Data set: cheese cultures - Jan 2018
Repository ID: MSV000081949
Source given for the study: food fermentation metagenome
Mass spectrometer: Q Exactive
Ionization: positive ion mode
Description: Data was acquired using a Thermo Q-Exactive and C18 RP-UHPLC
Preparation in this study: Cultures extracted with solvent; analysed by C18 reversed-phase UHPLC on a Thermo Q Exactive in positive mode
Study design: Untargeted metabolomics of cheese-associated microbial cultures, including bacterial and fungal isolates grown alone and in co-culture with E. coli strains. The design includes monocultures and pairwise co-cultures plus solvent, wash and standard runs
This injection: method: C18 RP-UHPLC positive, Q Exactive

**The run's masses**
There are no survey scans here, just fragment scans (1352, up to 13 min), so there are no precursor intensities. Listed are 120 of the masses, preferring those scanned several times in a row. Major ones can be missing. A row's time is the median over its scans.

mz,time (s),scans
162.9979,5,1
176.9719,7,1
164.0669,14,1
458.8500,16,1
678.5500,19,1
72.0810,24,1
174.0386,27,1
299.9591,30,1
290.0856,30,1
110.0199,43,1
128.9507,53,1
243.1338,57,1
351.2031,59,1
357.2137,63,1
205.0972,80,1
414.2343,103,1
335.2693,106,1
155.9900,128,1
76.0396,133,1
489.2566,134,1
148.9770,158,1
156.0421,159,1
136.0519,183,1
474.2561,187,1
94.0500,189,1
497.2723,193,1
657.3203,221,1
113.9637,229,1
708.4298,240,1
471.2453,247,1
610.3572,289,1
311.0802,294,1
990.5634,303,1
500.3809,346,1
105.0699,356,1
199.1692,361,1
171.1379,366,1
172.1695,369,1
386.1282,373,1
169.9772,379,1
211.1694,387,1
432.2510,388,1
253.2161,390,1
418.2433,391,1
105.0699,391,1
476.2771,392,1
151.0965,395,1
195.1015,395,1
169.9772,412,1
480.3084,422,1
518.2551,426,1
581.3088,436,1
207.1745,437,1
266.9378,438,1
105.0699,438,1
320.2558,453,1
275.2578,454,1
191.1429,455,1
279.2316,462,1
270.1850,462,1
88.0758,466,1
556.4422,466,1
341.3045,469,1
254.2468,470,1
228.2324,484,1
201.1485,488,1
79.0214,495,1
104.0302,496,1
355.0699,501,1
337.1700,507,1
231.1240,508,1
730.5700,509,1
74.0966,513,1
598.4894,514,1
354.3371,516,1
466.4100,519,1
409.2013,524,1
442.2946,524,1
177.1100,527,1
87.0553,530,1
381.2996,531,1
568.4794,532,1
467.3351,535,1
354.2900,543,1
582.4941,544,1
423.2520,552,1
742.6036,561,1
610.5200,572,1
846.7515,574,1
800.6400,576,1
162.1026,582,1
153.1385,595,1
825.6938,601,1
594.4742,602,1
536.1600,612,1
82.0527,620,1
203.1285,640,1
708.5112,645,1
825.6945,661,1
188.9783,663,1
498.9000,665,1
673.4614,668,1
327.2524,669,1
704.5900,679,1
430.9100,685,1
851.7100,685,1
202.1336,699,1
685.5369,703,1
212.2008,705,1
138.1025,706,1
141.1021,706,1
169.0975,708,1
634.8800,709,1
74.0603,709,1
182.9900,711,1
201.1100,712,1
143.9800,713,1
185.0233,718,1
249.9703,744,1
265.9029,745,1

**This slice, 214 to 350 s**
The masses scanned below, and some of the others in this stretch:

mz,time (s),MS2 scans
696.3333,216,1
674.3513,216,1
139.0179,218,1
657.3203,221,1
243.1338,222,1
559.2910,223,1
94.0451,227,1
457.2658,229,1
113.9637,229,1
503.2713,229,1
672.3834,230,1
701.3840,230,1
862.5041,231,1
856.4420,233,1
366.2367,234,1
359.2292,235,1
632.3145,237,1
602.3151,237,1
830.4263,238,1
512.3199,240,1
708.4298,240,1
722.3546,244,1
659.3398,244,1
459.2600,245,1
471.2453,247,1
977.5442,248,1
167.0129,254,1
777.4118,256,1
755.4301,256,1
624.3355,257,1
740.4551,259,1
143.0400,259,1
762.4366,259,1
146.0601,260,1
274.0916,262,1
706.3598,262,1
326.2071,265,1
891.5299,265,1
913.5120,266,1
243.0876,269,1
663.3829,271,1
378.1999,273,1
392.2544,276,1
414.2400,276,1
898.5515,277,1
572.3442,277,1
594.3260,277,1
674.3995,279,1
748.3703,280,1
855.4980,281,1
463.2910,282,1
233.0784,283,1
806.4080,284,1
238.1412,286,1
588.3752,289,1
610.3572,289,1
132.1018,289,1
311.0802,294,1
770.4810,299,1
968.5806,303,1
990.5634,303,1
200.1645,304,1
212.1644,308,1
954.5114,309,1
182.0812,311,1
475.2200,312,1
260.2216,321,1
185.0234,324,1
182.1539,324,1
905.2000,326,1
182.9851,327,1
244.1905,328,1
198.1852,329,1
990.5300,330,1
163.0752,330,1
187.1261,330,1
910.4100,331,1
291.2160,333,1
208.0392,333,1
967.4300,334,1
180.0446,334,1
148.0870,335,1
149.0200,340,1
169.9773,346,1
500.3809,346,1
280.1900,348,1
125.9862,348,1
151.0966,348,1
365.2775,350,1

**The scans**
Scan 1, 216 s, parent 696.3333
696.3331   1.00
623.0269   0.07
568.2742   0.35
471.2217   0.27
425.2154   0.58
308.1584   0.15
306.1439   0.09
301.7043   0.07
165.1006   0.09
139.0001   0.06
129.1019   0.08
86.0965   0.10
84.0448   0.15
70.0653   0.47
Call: [M+Na]+ of C32H47N7O9; a weak lead is CC(N)C(=O)NC(C(=O)N1CCCC1C(=O)NC(Cc1ccc(O)cc1)C(=O)N1CCCC1C(=O)NC(CCC(N)=O)C(=O)O)C(C)C or something close to it. Class: Carboxylic acids and derivatives. Another ion of the same compound would help confirm this.
Peaks: m/z 70.0653 C4H8N+; m/z 84.0448 C4H6NO+; m/z 86.0965 C5H12N+; m/z 129.1019 C6H13N2O+; m/z 139.0001 C4H4NaO4+; m/z 165.1006 C7H14N2NaO+; m/z 696.3331 C32H47N7NaO9+ precursor

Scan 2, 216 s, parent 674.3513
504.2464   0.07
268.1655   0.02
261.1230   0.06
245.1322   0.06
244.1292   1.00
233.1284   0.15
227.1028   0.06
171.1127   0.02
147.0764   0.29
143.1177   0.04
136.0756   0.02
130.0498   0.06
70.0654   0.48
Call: Elutes with scan 1, and the two masses fit one molecule, C32H47N7O9, as [M+Na]+ there and [M+H]+ here. [M+H]+ of C32H47N7O9; a weak lead is CC(N)C(=O)NC(C(=O)N1CCCC1C(=O)NC(Cc1ccc(O)cc1)C(=O)N1CCCC1C(=O)NC(CCC(N)=O)C(=O)O)C(C)C or something close to it. Class: Carboxylic acids and derivatives.
Peaks: m/z 70.0654 C4H8N+; m/z 130.0498 C5H8NO3+; m/z 147.0764 C5H11N2O3+; m/z 227.1028 C10H15N2O4+; m/z 233.1284 C13H17N2O2+; m/z 244.1292 C10H18N3O4+; m/z 261.1230 C14H17N2O3+; m/z 504.2464 C24H34N5O7+

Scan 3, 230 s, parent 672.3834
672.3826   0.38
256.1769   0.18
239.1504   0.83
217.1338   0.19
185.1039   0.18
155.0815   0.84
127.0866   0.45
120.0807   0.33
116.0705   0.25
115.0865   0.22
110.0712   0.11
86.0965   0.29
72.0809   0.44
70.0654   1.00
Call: Ion C32H50N9O7+, likely [M+H]+ of C32H49N9O7; structure open.
Peaks: m/z 70.0654 C4H8N+; m/z 72.0809 C4H10N+; m/z 86.0965 C5H12N+; m/z 110.0712 C5H8N3+; m/z 115.0865 C5H11N2O+; m/z 116.0705 C5H10NO2+; m/z 120.0807 C8H10N+; m/z 127.0866 C6H11N2O+; m/z 155.0815 C7H11N2O2+; m/z 185.1039 C7H13N4O2+; m/z 217.1338 C13H17N2O+; m/z 239.1504 C11H19N4O2+; m/z 256.1769 C11H22N5O2+; m/z 672.3826 C32H50N9O7+ precursor
Structure candidates for C32H49N9O7 [M+H]+, most likely first: CC(C)C(N)C(=O)NC(CCCN=C(N)N)C(=O)NCC(=O)N1CCCC1C(=O)NC(Cc1ccccc1)C(=O)N1CCCC1C(=O)O 0.39; other 0.61

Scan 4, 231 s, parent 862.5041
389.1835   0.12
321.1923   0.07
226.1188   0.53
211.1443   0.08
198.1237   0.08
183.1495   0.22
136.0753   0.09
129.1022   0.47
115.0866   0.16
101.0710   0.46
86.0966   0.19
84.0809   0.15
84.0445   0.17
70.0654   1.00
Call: Small ions: 129.1022 C6H13N2O+, 115.0866 C5H11N2O+, 101.0710 C4H9N2O+, 86.0966 C5H12N+, 84.0809 C5H10N+, 84.0445 C4H6NO+, 70.0654 C4H8N+.

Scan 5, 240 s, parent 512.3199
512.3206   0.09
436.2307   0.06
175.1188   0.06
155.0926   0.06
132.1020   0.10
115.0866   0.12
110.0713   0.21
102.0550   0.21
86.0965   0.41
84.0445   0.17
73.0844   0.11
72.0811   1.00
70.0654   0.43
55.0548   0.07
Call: Small ions: 155.0926 C6H11N4O+, 132.1020 C6H14NO2+, 115.0866 C5H11N2O+, 110.0713 C5H8N3+, 102.0550 C4H8NO2+, 86.0965 C5H12N+, 84.0445 C4H6NO+, 72.0811 C4H10N+, 70.0654 C4H8N+, 55.0548 C4H7+.

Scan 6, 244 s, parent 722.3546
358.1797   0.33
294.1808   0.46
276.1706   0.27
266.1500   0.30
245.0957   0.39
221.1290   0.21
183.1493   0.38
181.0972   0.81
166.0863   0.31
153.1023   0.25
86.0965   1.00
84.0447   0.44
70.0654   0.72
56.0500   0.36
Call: Small ions: 153.1023 C8H13N2O+, 86.0965 C5H12N+, 84.0447 C4H6NO+, 70.0654 C4H8N+, 56.0500 C3H6N+.

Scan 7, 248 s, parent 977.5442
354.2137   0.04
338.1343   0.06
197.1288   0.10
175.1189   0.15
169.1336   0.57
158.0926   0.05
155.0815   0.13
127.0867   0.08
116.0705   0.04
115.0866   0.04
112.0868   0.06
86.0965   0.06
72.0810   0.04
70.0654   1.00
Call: Best ion formula, uncertain: C44H73N12O13+.
Peaks: m/z 70.0654 C4H8N+; m/z 86.0965 C5H12N+; m/z 112.0868 C5H10N3+; m/z 116.0705 C5H10NO2+; m/z 127.0867 C6H11N2O+; m/z 155.0815 C7H11N2O2+; m/z 158.0926 C6H12N3O2+; m/z 169.1336 C9H17N2O+; m/z 175.1189 C6H15N4O2+; m/z 197.1288 C10H17N2O2+; m/z 338.1343 C15H20N3O6+

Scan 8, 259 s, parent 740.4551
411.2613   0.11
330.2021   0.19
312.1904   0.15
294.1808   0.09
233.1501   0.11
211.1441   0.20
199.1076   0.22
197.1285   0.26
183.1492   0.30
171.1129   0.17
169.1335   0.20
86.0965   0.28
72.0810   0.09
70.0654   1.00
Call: [M+H]+ of C35H61N7O10; a weak lead is CCC(C)C(NC(=O)C1CCCN1C(=O)C(N)C(C)C)C(=O)NC(C(=O)N1CCCC1C(=O)NC(C(=O)NC(CC(C)C)C(=O)O)C(C)O)C(C)O or something close to it.
Peaks: m/z 70.0654 C4H8N+; m/z 72.0810 C4H10N+; m/z 86.0965 C5H12N+; m/z 169.1335 C9H17N2O+; m/z 171.1129 C8H15N2O2+; m/z 183.1492 C10H19N2O+; m/z 197.1285 C10H17N2O2+; m/z 199.1076 C9H15N2O3+; m/z 211.1441 C11H19N2O2+; m/z 294.1808 C15H24N3O3+; m/z 330.2021 C15H28N3O5+; m/z 411.2613 C20H35N4O5+
Structure candidates for C35H61N7O10 [M+H]+, most likely first: CCC(C)C(NC(=O)C1CCCN1C(=O)C(N)C(C)C)C(=O)NC(C(=O)N1CCCC1C(=O)NC(C(=O)NC(CC(C)C)C(=O)O)C(C)O)C(C)O 0.38; CC(C)CC(NC(=O)C(NC(=O)C1CCCN1C(=O)C(NC(=O)C(CC(C)C)NC(=O)C1CCCN1C(=O)C(N)C(C)C)C(C)O)C(C)O)C(=O)O (in silico) 0.03; other 0.59

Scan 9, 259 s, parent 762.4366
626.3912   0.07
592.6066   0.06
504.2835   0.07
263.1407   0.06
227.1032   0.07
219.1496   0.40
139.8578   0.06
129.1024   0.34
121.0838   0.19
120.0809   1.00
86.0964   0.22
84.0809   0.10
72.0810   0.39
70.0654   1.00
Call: Elutes with scan 8, and the two masses fit one molecule, C35H61N7O10, as [M+H]+ there and [M+Na]+ here. [M+Na]+ of C35H61N7O10; a weak lead is CCC(C)C(NC(=O)C1CCCN1C(=O)C(N)C(C)C)C(=O)NC(C(=O)N1CCCC1C(=O)NC(C(=O)NC(CC(C)C)C(=O)O)C(C)O)C(C)O or something close to it. Another ion of the same compound would help confirm this.
Peaks: m/z 70.0654 C4H8N+; m/z 72.0810 C4H10N+; m/z 84.0809 C5H10N+; m/z 86.0964 C5H12N+; m/z 120.0809 C8H10N+; m/z 129.1024 C6H13N2O+; m/z 219.1496 C13H19N2O+; m/z 263.1407 C17H20NaO+

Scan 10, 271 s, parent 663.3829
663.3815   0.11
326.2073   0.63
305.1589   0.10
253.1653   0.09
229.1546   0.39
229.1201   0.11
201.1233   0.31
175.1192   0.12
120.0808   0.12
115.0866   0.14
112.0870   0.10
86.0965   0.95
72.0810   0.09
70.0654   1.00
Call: Small ions: 120.0808 C8H10N+, 115.0866 C5H11N2O+, 112.0870 C5H10N3+, 86.0965 C5H12N+, 72.0810 C4H10N+, 70.0654 C4H8N+.

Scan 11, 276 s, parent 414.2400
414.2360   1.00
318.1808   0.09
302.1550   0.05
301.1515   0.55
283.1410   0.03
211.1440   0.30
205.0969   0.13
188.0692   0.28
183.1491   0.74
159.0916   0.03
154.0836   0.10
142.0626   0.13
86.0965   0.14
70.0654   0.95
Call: Small ions: 86.0965 C5H12N+, 70.0654 C4H8N+.

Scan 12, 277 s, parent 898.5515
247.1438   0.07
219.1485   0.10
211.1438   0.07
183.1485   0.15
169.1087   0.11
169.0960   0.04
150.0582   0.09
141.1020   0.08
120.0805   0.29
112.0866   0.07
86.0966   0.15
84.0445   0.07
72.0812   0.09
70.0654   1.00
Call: Ion formula C44H72N11O9+; adduct and structure open. Class: Polypeptides. This scan alone may not settle the call.
Peaks: m/z 70.0654 C4H8N+; m/z 72.0812 C4H10N+; m/z 84.0445 C4H6NO+; m/z 86.0966 C5H12N+; m/z 112.0866 C5H10N3+; m/z 120.0805 C8H10N+; m/z 141.1020 C7H13N2O+; m/z 169.1087 C7H13N4O+; m/z 183.1485 C10H19N2O+; m/z 211.1438 C11H19N2O2+; m/z 219.1485 C13H19N2O+; m/z 247.1438 C14H19N2O2+

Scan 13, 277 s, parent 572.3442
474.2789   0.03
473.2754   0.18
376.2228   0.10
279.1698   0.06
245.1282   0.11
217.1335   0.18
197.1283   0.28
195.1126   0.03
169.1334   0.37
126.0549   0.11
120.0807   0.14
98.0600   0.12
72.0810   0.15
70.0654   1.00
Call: [M+H]+ of C30H45N5O6; a weak lead is CC(C)CC(NC(=O)C(Cc1ccccc1)NC(=O)C1CCCN1C(=O)C1CCCN1C(=O)C(N)C(C)C)C(=O)O or something close to it. Class: Polypeptides.
Peaks: m/z 70.0654 C4H8N+; m/z 72.0810 C4H10N+; m/z 98.0600 C5H8NO+; m/z 120.0807 C8H10N+; m/z 126.0549 C6H8NO2+; m/z 169.1334 C9H17N2O+; m/z 197.1283 C10H17N2O2+; m/z 217.1335 C13H17N2O+; m/z 245.1282 C14H17N2O2+; m/z 279.1698 C15H23N2O3+; m/z 376.2228 C20H30N3O4+; m/z 473.2754 C25H37N4O5+ (loss of C5H9NO)

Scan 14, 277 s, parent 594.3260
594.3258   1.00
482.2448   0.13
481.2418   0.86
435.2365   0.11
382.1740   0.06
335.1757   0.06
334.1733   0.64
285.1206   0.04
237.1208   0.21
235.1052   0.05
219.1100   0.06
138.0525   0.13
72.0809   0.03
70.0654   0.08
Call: Appears at about the same time as scan 13, and the two masses fit one molecule, C30H45N5O6, as [M+H]+ there and [M+Na]+ here. [M+Na]+ of C30H45N5O6; a weak lead is CC(C)CC(NC(=O)C(Cc1ccccc1)NC(=O)C1CCCN1C(=O)C1CCCN1C(=O)C(N)C(C)C)C(=O)O or something close to it. Class: Polypeptides.
Peaks: m/z 70.0654 C4H8N+; m/z 72.0809 C4H10N+; m/z 138.0525 C5H9NNaO2+; m/z 219.1100 C10H16N2NaO2+; m/z 235.1052 C10H16N2NaO3+; m/z 237.1208 C10H18N2NaO3+; m/z 382.1740 C19H25N3NaO4+; m/z 435.2365 C23H32N4NaO3+; m/z 481.2418 C24H34N4NaO5+; m/z 594.3258 C30H45N5NaO6+ precursor
Structure candidates for C30H45N5O6 [M+Na]+, most likely first: CC(C)CC(NC(=O)C(Cc1ccccc1)NC(=O)C1CCCN1C(=O)C1CCCN1C(=O)C(N)C(C)C)C(=O)O 0.37; CCC(C)C(NC(=O)C(Cc1ccccc1)NC(=O)C1CCCN1C(=O)C1CCCN1C(=O)C(N)C(C)C)C(=O)O (in silico) 0.07; other 0.56

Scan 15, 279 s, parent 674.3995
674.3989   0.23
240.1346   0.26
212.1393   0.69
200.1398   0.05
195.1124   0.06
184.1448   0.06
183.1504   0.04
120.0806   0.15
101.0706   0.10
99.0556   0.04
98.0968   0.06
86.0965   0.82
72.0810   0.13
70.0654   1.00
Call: Small ions: 120.0806 C8H10N+, 101.0706 C4H9N2O+, 98.0968 C6H12N+, 86.0965 C5H12N+, 72.0810 C4H10N+, 70.0654 C4H8N+.

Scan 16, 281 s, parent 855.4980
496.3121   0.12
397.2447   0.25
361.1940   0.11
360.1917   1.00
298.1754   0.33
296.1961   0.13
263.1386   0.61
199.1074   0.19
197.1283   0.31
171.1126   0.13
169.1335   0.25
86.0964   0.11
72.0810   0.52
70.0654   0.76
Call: [M+H]+ of C43H66N8O10; a weak lead is CC(C)C(NC(=O)C(NC(=O)C1CCCN1C(=O)C(N)C(C)O)C(C)C)C(=O)NC(C(=O)N1CCCC1C(=O)N1CCCC1C(=O)NC(Cc1ccccc1)C(=O)O)C(C)C or something close to it. Class: Polypeptides.
Peaks: m/z 70.0654 C4H8N+; m/z 72.0810 C4H10N+; m/z 86.0964 C5H12N+; m/z 169.1335 C9H17N2O+; m/z 171.1126 C8H15N2O2+; m/z 197.1283 C10H17N2O2+; m/z 199.1074 C9H15N2O3+; m/z 263.1386 C14H19N2O3+; m/z 296.1961 C15H26N3O3+; m/z 298.1754 C14H24N3O4+

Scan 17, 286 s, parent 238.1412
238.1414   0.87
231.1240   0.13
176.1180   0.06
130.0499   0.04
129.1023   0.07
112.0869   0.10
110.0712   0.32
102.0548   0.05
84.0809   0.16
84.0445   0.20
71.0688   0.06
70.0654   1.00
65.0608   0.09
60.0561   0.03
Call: Small ions: 129.1023 C6H13N2O+, 84.0809 C5H10N+, 84.0445 C4H6NO+, 70.0654 C4H8N+.

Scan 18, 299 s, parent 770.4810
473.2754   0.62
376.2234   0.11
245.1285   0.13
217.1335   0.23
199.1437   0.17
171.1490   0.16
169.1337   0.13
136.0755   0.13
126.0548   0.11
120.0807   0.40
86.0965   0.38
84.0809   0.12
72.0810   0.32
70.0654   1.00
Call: Ion C40H64N7O8+, likely [M+H]+ of C40H63N7O8; structure open. Class: Polypeptides.
Peaks: m/z 70.0654 C4H8N+; m/z 72.0810 C4H10N+; m/z 84.0809 C5H10N+; m/z 86.0965 C5H12N+; m/z 120.0807 C8H10N+; m/z 126.0548 C6H8NO2+; m/z 136.0755 C8H10NO+; m/z 169.1337 C9H17N2O+; m/z 171.1490 C9H19N2O+; m/z 199.1437 C10H19N2O2+; m/z 217.1335 C13H17N2O+; m/z 245.1285 C14H17N2O2+; m/z 473.2754 C25H37N4O5+
Structure candidates for C40H63N7O8 [M+H]+, most likely first: CC(C)CC(NC(=O)C(Cc1ccccc1)NC(=O)C1CCCN1C(=O)C1CCCN1C(=O)C(NC(=O)C(NC(=O)C(N)C(C)C)C(C)C)C(C)C)C(=O)O (in silico) 0.13; CCC(C)C(NC(=O)C(Cc1ccccc1)NC(=O)C1CCCN1C(=O)C1CCCN1C(=O)C(NC(=O)C(NC(=O)C(N)C(C)C)C(C)C)C(C)C)C(=O)O (in silico) 0.03; other 0.84

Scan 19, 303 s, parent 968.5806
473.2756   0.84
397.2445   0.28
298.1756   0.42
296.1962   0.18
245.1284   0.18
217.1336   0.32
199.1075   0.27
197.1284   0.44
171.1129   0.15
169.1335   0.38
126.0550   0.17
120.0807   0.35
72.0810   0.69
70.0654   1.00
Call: [M+H]+ of C49H77N9O11; a weak lead is CC(C)CC(NC(=O)C(Cc1ccccc1)NC(=O)C1CCCN1C(=O)C1CCCN1C(=O)C(NC(=O)C(NC(=O)C(NC(=O)C1CCCN1C(=O)C(N)C(C)O)C(C)C)C(C)C)C(C)C)C(=O)O or something close to it. Class: Polypeptides.
Peaks: m/z 70.0654 C4H8N+; m/z 72.0810 C4H10N+; m/z 120.0807 C8H10N+; m/z 126.0550 C6H8NO2+; m/z 169.1335 C9H17N2O+; m/z 171.1129 C8H15N2O2+; m/z 197.1284 C10H17N2O2+; m/z 199.1075 C9H15N2O3+; m/z 217.1336 C13H17N2O+; m/z 245.1284 C14H17N2O2+; m/z 296.1962 C15H26N3O3+; m/z 298.1756 C14H24N3O4+
Structure candidates for C49H77N9O11 [M+H]+, most likely first: CC(C)CC(NC(=O)C(Cc1ccccc1)NC(=O)C1CCCN1C(=O)C1CCCN1C(=O)C(NC(=O)C(NC(=O)C(NC(=O)C1CCCN1C(=O)C(N)C(C)O)C(C)C)C(C)C)C(C)C)C(=O)O 0.29; other 0.71

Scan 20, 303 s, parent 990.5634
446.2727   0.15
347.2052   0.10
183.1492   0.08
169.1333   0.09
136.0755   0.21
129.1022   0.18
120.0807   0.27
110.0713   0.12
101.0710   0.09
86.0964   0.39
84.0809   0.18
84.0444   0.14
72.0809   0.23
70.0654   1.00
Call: Elutes with scan 19, and together they fit one molecule, C49H77N9O11, as [M+H]+ there and [M+Na]+ here. That would make the ion C49H77N9NaO11+.
Peaks: m/z 70.0654 C4H8N+; m/z 72.0809 C4H10N+; m/z 84.0444 C4H6NO+; m/z 84.0809 C5H10N+; m/z 86.0964 C5H12N+; m/z 101.0710 C4H9N2O+; m/z 110.0713 C5H8N3+; m/z 120.0807 C8H10N+; m/z 129.1022 C6H13N2O+; m/z 136.0755 C8H10NO+; m/z 169.1333 C9H17N2O+; m/z 183.1492 C10H19N2O+

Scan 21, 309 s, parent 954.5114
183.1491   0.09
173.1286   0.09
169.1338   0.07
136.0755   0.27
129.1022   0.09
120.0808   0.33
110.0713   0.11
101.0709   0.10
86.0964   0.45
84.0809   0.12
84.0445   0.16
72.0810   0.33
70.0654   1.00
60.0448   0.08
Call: Small ions: 173.1286 C8H17N2O2+, 169.1338 C9H17N2O+, 136.0755 C8H10NO+, 129.1022 C6H13N2O+, 120.0808 C8H10N+, 110.0713 C5H8N3+, 101.0709 C4H9N2O+, 86.0964 C5H12N+, 84.0809 C5H10N+, 84.0445 C4H6NO+, 72.0810 C4H10N+, 70.0654 C4H8N+, 60.0448 C2H6NO+.

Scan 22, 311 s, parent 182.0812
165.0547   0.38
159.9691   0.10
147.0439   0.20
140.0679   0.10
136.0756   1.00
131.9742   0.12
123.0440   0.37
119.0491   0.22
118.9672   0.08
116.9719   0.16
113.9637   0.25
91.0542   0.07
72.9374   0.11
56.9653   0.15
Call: Best ion formula, uncertain: C9H12NO3+. The call may need more than this one scan.
Peaks: m/z 91.0542 C7H7+ (loss of C2H5NO3); m/z 119.0491 C8H7O+ (loss of CH5NO2); m/z 123.0440 C7H7O2+ (loss of C2H5NO); m/z 136.0756 C8H10NO+ (loss of CH2O2); m/z 147.0439 C9H7O2+ (loss of H2O + NH3); m/z 165.0547 C9H9O3+ (loss of NH3)

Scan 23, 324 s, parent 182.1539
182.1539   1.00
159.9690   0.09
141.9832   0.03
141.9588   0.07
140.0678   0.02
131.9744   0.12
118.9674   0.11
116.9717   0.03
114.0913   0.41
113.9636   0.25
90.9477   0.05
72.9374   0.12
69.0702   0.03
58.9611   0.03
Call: Best ion formula, uncertain: C11H20NO+.

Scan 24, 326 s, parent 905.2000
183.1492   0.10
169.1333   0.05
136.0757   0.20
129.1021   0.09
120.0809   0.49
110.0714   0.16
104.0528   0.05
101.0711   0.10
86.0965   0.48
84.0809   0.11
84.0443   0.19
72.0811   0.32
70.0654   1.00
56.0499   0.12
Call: Small ions: 136.0757 C8H10NO+, 129.1021 C6H13N2O+, 120.0809 C8H10N+, 110.0714 C5H8N3+, 101.0711 C4H9N2O+, 86.0965 C5H12N+, 84.0809 C5H10N+, 84.0443 C4H6NO+, 72.0811 C4H10N+, 70.0654 C4H8N+, 56.0499 C3H6N+.

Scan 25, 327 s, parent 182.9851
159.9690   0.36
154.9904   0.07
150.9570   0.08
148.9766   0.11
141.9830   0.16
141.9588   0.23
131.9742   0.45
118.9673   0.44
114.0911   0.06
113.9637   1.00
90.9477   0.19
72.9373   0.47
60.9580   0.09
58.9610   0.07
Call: Likely inorganic or metal-containing ion.

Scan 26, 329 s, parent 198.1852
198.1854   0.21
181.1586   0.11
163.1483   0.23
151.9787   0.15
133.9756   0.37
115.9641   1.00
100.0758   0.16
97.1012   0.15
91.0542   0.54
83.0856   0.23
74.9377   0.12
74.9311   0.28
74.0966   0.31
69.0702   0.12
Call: Best ion formula, uncertain: C12H24NO+.
Peaks: m/z 69.0702 C5H9+; m/z 74.0966 C4H12N+; m/z 83.0856 C6H11+; m/z 91.0542 C7H7+; m/z 97.1012 C7H13+; m/z 100.0758 C5H10NO+ (loss of C7H14); m/z 163.1483 C12H19+ (loss of H2O + NH3); m/z 181.1586 C12H21O+ (loss of NH3); m/z 198.1854 C12H24NO+ precursor

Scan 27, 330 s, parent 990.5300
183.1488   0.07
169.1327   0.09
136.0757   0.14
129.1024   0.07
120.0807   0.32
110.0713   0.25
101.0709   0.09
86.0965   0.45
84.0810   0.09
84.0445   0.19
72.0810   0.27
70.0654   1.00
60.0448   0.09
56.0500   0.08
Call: Small ions: 136.0757 C8H10NO+, 129.1024 C6H13N2O+, 120.0807 C8H10N+, 110.0713 C5H8N3+, 101.0709 C4H9N2O+, 86.0965 C5H12N+, 84.0810 C5H10N+, 84.0445 C4H6NO+, 72.0810 C4H10N+, 70.0654 C4H8N+, 60.0448 C2H6NO+, 56.0500 C3H6N+.

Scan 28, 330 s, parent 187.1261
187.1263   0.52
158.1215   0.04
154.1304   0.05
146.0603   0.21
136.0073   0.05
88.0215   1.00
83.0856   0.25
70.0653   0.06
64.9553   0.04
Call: Ion formula C9H19N2S+; adduct and structure open. This scan alone may not settle the call.
Peaks: m/z 70.0653 C4H8N+; m/z 83.0856 C6H11+; m/z 88.0215 C3H6NS+ (loss of C6H13N); m/z 187.1263 C9H19N2S+ precursor
Structure candidates for C9H18N2S [M+H]+, most likely first: 3-cyclohexyl-1,1-dimethylthiourea, CN(C)C(=S)NC1CCCCC1 0.34; other 0.66

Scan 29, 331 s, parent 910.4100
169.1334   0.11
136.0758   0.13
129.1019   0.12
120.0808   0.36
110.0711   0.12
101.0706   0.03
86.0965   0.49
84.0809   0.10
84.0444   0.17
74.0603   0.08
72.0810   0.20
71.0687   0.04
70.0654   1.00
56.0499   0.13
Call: Small ions: 169.1334 C9H17N2O+, 136.0758 C8H10NO+, 120.0808 C8H10N+, 110.0711 C5H8N3+, 86.0965 C5H12N+, 84.0809 C5H10N+, 84.0444 C4H6NO+, 74.0603 C3H8NO+, 72.0810 C4H10N+, 70.0654 C4H8N+, 56.0499 C3H6N+.

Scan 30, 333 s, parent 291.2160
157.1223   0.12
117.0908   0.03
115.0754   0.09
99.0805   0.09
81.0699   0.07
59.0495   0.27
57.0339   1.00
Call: [M+H]+ of C15H30O5; a weak lead is C=CCOCC(C)OCC(C)OCC(C)OCC(C)O or something close to it.
Peaks: m/z 57.0339 C3H5O+; m/z 59.0495 C3H7O+; m/z 81.0699 C6H9+; m/z 99.0805 C6H11O+; m/z 115.0754 C6H11O2+; m/z 157.1223 C9H17O2+
Structure candidates for C15H30O5 [M+H]+, most likely first: C=CCOCC(C)OCC(C)OCC(C)OCC(C)O 0.40; 2-[2-[2-(2-prop-2-enoxypropoxy)propoxy]propoxy]propan-1-ol, C=CCOC(C)COC(C)COC(C)COC(C)CO 0.18; other 0.42

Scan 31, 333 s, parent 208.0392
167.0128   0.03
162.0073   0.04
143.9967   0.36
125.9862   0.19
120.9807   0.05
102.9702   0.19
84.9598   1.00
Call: Likely calcium adduct ion: CaC7H10N3O2+.

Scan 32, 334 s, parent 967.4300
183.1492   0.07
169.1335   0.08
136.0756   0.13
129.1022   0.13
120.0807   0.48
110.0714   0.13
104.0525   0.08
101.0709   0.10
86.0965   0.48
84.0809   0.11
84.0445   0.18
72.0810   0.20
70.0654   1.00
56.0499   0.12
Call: Small ions: 169.1335 C9H17N2O+, 136.0756 C8H10NO+, 129.1022 C6H13N2O+, 120.0807 C8H10N+, 110.0714 C5H8N3+, 101.0709 C4H9N2O+, 86.0965 C5H12N+, 84.0809 C5H10N+, 84.0445 C4H6NO+, 72.0810 C4H10N+, 70.0654 C4H8N+, 56.0499 C3H6N+.

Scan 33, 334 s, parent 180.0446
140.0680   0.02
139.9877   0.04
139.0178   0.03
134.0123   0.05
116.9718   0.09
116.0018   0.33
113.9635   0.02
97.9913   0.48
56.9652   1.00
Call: Likely calcium adduct ion: CaC6H10N3O+.

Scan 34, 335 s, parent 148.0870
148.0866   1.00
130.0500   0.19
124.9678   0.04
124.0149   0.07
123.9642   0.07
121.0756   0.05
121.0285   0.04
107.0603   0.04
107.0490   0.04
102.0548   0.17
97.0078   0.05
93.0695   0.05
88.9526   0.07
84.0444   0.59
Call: Best ion formula, uncertain: C8H10N3+. Another ion of the same compound would help confirm this.

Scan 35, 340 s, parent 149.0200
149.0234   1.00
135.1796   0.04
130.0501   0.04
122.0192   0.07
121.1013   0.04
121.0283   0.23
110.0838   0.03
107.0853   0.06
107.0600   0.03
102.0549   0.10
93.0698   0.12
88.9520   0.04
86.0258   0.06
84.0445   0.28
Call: Unknown.

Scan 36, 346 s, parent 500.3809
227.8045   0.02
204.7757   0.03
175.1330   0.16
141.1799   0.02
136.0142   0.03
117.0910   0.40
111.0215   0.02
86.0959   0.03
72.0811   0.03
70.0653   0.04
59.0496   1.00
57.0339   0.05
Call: Likely PPG (8), CC(O)COC(C)COC(C)COC(C)COC(C)COC(C)COC(C)COC(C)CO (C24H50O9, [M+NH4]+). Class: Organooxygen compounds.
Peaks: m/z 57.0339 C3H5O+; m/z 59.0496 C3H7O+; m/z 117.0910 C6H13O2+; m/z 175.1330 C9H19O3+
Structure candidates for C24H50O9 [M+NH4]+, most likely first: PPG (8), CC(O)COC(C)COC(C)COC(C)COC(C)COC(C)COC(C)COC(C)CO 0.71; CC(O)COC(C)COC(C)COC(C)COCC(C)OCC(C)OCC(C)OCC(C)O 0.06; other 0.23

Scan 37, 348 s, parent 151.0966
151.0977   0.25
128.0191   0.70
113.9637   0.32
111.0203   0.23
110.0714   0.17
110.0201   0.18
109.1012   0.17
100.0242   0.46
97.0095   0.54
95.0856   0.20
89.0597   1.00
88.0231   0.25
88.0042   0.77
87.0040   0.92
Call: [M+H]+ of C6H14O4; a weak lead is Triethylene glycol, OCCOCCOCCO or something close to it. Much of the strong signal is not assigned to this ion.

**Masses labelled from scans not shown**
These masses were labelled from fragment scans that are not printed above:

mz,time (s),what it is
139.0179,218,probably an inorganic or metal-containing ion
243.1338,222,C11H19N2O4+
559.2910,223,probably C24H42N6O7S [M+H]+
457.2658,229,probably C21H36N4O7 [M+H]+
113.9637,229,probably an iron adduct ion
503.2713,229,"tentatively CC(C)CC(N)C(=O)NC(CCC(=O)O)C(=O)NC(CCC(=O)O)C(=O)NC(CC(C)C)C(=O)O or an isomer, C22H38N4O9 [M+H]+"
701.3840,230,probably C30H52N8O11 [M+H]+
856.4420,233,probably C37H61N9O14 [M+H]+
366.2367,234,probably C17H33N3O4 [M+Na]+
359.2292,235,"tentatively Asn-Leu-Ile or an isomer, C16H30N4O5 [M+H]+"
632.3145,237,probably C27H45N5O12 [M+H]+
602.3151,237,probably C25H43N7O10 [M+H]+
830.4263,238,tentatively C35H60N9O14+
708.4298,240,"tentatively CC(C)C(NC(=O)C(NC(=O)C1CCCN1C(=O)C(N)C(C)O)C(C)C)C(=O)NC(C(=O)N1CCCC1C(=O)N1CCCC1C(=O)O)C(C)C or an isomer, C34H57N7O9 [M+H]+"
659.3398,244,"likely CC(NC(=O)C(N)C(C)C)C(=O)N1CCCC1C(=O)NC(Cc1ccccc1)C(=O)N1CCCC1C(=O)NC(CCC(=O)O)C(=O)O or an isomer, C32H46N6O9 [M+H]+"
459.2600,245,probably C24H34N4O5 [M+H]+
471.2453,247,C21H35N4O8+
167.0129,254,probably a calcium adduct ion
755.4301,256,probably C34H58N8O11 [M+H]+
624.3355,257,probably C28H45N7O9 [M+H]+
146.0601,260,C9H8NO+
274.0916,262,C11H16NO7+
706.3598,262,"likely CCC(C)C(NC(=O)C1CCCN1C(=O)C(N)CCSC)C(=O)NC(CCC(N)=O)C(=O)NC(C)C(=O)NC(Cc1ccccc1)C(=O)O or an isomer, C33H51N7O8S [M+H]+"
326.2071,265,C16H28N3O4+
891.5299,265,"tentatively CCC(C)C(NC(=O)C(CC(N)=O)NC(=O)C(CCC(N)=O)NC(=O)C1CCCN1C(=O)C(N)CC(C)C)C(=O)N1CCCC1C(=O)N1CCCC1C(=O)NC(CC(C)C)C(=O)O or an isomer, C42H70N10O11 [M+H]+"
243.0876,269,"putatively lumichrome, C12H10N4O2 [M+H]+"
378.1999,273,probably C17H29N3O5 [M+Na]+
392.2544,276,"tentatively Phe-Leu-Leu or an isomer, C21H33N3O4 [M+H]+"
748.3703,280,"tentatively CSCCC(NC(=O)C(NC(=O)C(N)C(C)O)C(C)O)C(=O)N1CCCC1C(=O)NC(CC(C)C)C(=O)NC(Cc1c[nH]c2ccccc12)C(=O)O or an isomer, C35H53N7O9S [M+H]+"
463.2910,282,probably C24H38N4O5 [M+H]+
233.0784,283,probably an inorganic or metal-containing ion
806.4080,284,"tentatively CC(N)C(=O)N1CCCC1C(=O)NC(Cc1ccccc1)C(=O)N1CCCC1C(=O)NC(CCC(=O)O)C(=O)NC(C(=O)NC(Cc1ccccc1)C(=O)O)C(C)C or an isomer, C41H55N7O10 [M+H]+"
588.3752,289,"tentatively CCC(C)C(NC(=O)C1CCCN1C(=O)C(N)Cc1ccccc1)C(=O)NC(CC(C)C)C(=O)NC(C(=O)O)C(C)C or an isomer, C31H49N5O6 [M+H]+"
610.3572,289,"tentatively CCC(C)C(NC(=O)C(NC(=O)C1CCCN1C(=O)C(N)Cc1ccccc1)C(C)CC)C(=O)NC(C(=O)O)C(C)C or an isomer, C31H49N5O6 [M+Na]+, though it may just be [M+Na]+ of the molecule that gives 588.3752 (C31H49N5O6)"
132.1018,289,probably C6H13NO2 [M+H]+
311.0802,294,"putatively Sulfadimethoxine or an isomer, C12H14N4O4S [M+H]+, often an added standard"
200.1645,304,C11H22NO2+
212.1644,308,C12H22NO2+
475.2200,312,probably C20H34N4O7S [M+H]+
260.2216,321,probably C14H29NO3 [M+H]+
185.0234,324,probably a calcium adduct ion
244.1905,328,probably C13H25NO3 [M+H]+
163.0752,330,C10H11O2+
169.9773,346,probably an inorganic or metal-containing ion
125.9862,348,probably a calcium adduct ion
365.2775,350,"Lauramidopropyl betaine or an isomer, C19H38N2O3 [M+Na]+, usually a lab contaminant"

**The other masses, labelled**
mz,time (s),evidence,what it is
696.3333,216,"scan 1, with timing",probably [M+Na]+ of the molecule that gives 674.3513 (C32H47N7O9)
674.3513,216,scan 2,"tentatively CC(N)C(=O)NC(C(=O)N1CCCC1C(=O)NC(Cc1ccc(O)cc1)C(=O)N1CCCC1C(=O)NC(CCC(N)=O)C(=O)O)C(C)C or an isomer, C32H47N7O9 [M+H]+"
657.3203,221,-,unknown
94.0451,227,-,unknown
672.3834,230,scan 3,probably C32H49N9O7 [M+H]+
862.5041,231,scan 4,unknown
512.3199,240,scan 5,unknown
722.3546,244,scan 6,unknown
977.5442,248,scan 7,tentatively C44H73N12O13+
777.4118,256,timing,probably [M+Na]+ of the molecule that gives 755.4301 (C34H58N8O11)
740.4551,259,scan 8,"tentatively CCC(C)C(NC(=O)C1CCCN1C(=O)C(N)C(C)C)C(=O)NC(C(=O)N1CCCC1C(=O)NC(C(=O)NC(CC(C)C)C(=O)O)C(C)O)C(C)O or an isomer, C35H61N7O10 [M+H]+"
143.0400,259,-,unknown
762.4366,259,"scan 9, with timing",probably [M+Na]+ of the molecule that gives 740.4551 (C35H61N7O10)
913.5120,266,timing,probably [M+Na]+ of the molecule that gives 891.5299 (C42H70N10O11)
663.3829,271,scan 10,unknown
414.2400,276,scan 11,unknown
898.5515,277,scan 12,probably C44H72N11O9+
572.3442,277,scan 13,"tentatively CC(C)CC(NC(=O)C(Cc1ccccc1)NC(=O)C1CCCN1C(=O)C1CCCN1C(=O)C(N)C(C)C)C(=O)O or an isomer, C30H45N5O6 [M+H]+"
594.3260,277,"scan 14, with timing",probably [M+Na]+ of the molecule that gives 572.3442 (C30H45N5O6)
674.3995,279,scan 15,unknown
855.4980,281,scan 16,"tentatively CC(C)C(NC(=O)C(NC(=O)C1CCCN1C(=O)C(N)C(C)O)C(C)C)C(=O)NC(C(=O)N1CCCC1C(=O)N1CCCC1C(=O)NC(Cc1ccccc1)C(=O)O)C(C)C or an isomer, C43H66N8O10 [M+H]+"
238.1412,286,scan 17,unknown
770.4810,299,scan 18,probably C40H63N7O8 [M+H]+
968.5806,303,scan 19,"tentatively CC(C)CC(NC(=O)C(Cc1ccccc1)NC(=O)C1CCCN1C(=O)C1CCCN1C(=O)C(NC(=O)C(NC(=O)C(NC(=O)C1CCCN1C(=O)C(N)C(C)O)C(C)C)C(C)C)C(C)C)C(=O)O or an isomer, C49H77N9O11 [M+H]+"
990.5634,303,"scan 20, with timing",probably [M+Na]+ of the molecule that gives 968.5806 (C49H77N9O11)
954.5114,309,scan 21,unknown
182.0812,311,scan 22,tentatively C9H12NO3+
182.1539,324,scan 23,tentatively C11H20NO+
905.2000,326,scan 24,unknown
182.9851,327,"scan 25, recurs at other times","probably an inorganic or metal-containing ion (perhaps background, or a peak's tail)"
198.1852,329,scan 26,tentatively C12H24NO+
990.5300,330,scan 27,unknown
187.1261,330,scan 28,probably C9H19N2S+
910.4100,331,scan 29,unknown
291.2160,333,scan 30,"tentatively C=CCOCC(C)OCC(C)OCC(C)OCC(C)O or an isomer, C15H30O5 [M+H]+, usually a lab contaminant"
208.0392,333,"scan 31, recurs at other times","probably a calcium adduct ion (perhaps background, or a peak's tail)"
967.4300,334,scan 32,unknown
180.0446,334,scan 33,probably a calcium adduct ion
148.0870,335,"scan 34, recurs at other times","tentatively C8H10N3+ (perhaps background, or a peak's tail)"
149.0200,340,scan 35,unknown
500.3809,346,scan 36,"likely PPG (8), C24H50O9 [M+NH4]+, usually a lab contaminant"
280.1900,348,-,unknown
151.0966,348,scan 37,"tentatively Triethylene glycol or an isomer, C6H14O4 [M+H]+ (the spectrum may be mixed), usually a lab contaminant"

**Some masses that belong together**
- At 216 s, 2 masses probably come from one molecule, tentatively CC(N)C(=O)NC(C(=O)N1CCCC1C(=O)NC(Cc1ccc(O)cc1)C(=O)N1CCCC1C(=O)NC(CCC(N)=O)C(=O)O)C(C)C or an isomer (C32H47N7O9): 674.3513 [M+H]+ and 696.3333 [M+Na]+.
- At 256 s, 2 masses probably come from one molecule, C34H58N8O11: 755.4301 [M+H]+ and 777.4118 [M+Na]+.
- At 259 s, 2 masses probably come from one molecule, tentatively CCC(C)C(NC(=O)C1CCCN1C(=O)C(N)C(C)C)C(=O)NC(C(=O)N1CCCC1C(=O)NC(C(=O)NC(CC(C)C)C(=O)O)C(C)O)C(C)O or an isomer (C35H61N7O10): 740.4551 [M+H]+ and 762.4366 [M+Na]+.
- At 265 s, 2 masses probably come from one molecule, tentatively CCC(C)C(NC(=O)C(CC(N)=O)NC(=O)C(CCC(N)=O)NC(=O)C1CCCN1C(=O)C(N)CC(C)C)C(=O)N1CCCC1C(=O)N1CCCC1C(=O)NC(CC(C)C)C(=O)O or an isomer (C42H70N10O11): 891.5299 [M+H]+ and 913.5120 [M+Na]+.
- At 277 s, 2 masses probably come from one molecule, tentatively CC(C)CC(NC(=O)C(Cc1ccccc1)NC(=O)C1CCCN1C(=O)C1CCCN1C(=O)C(N)C(C)C)C(=O)O or an isomer (C30H45N5O6): 572.3442 [M+H]+ and 594.3260 [M+Na]+.
- At 303 s, 2 masses probably come from one molecule, tentatively CC(C)CC(NC(=O)C(Cc1ccccc1)NC(=O)C1CCCN1C(=O)C1CCCN1C(=O)C(NC(=O)C(NC(=O)C(NC(=O)C1CCCN1C(=O)C(N)C(C)O)C(C)C)C(C)C)C(C)C)C(=O)O or an isomer (C49H77N9O11): 968.5806 [M+H]+ and 990.5634 [M+Na]+.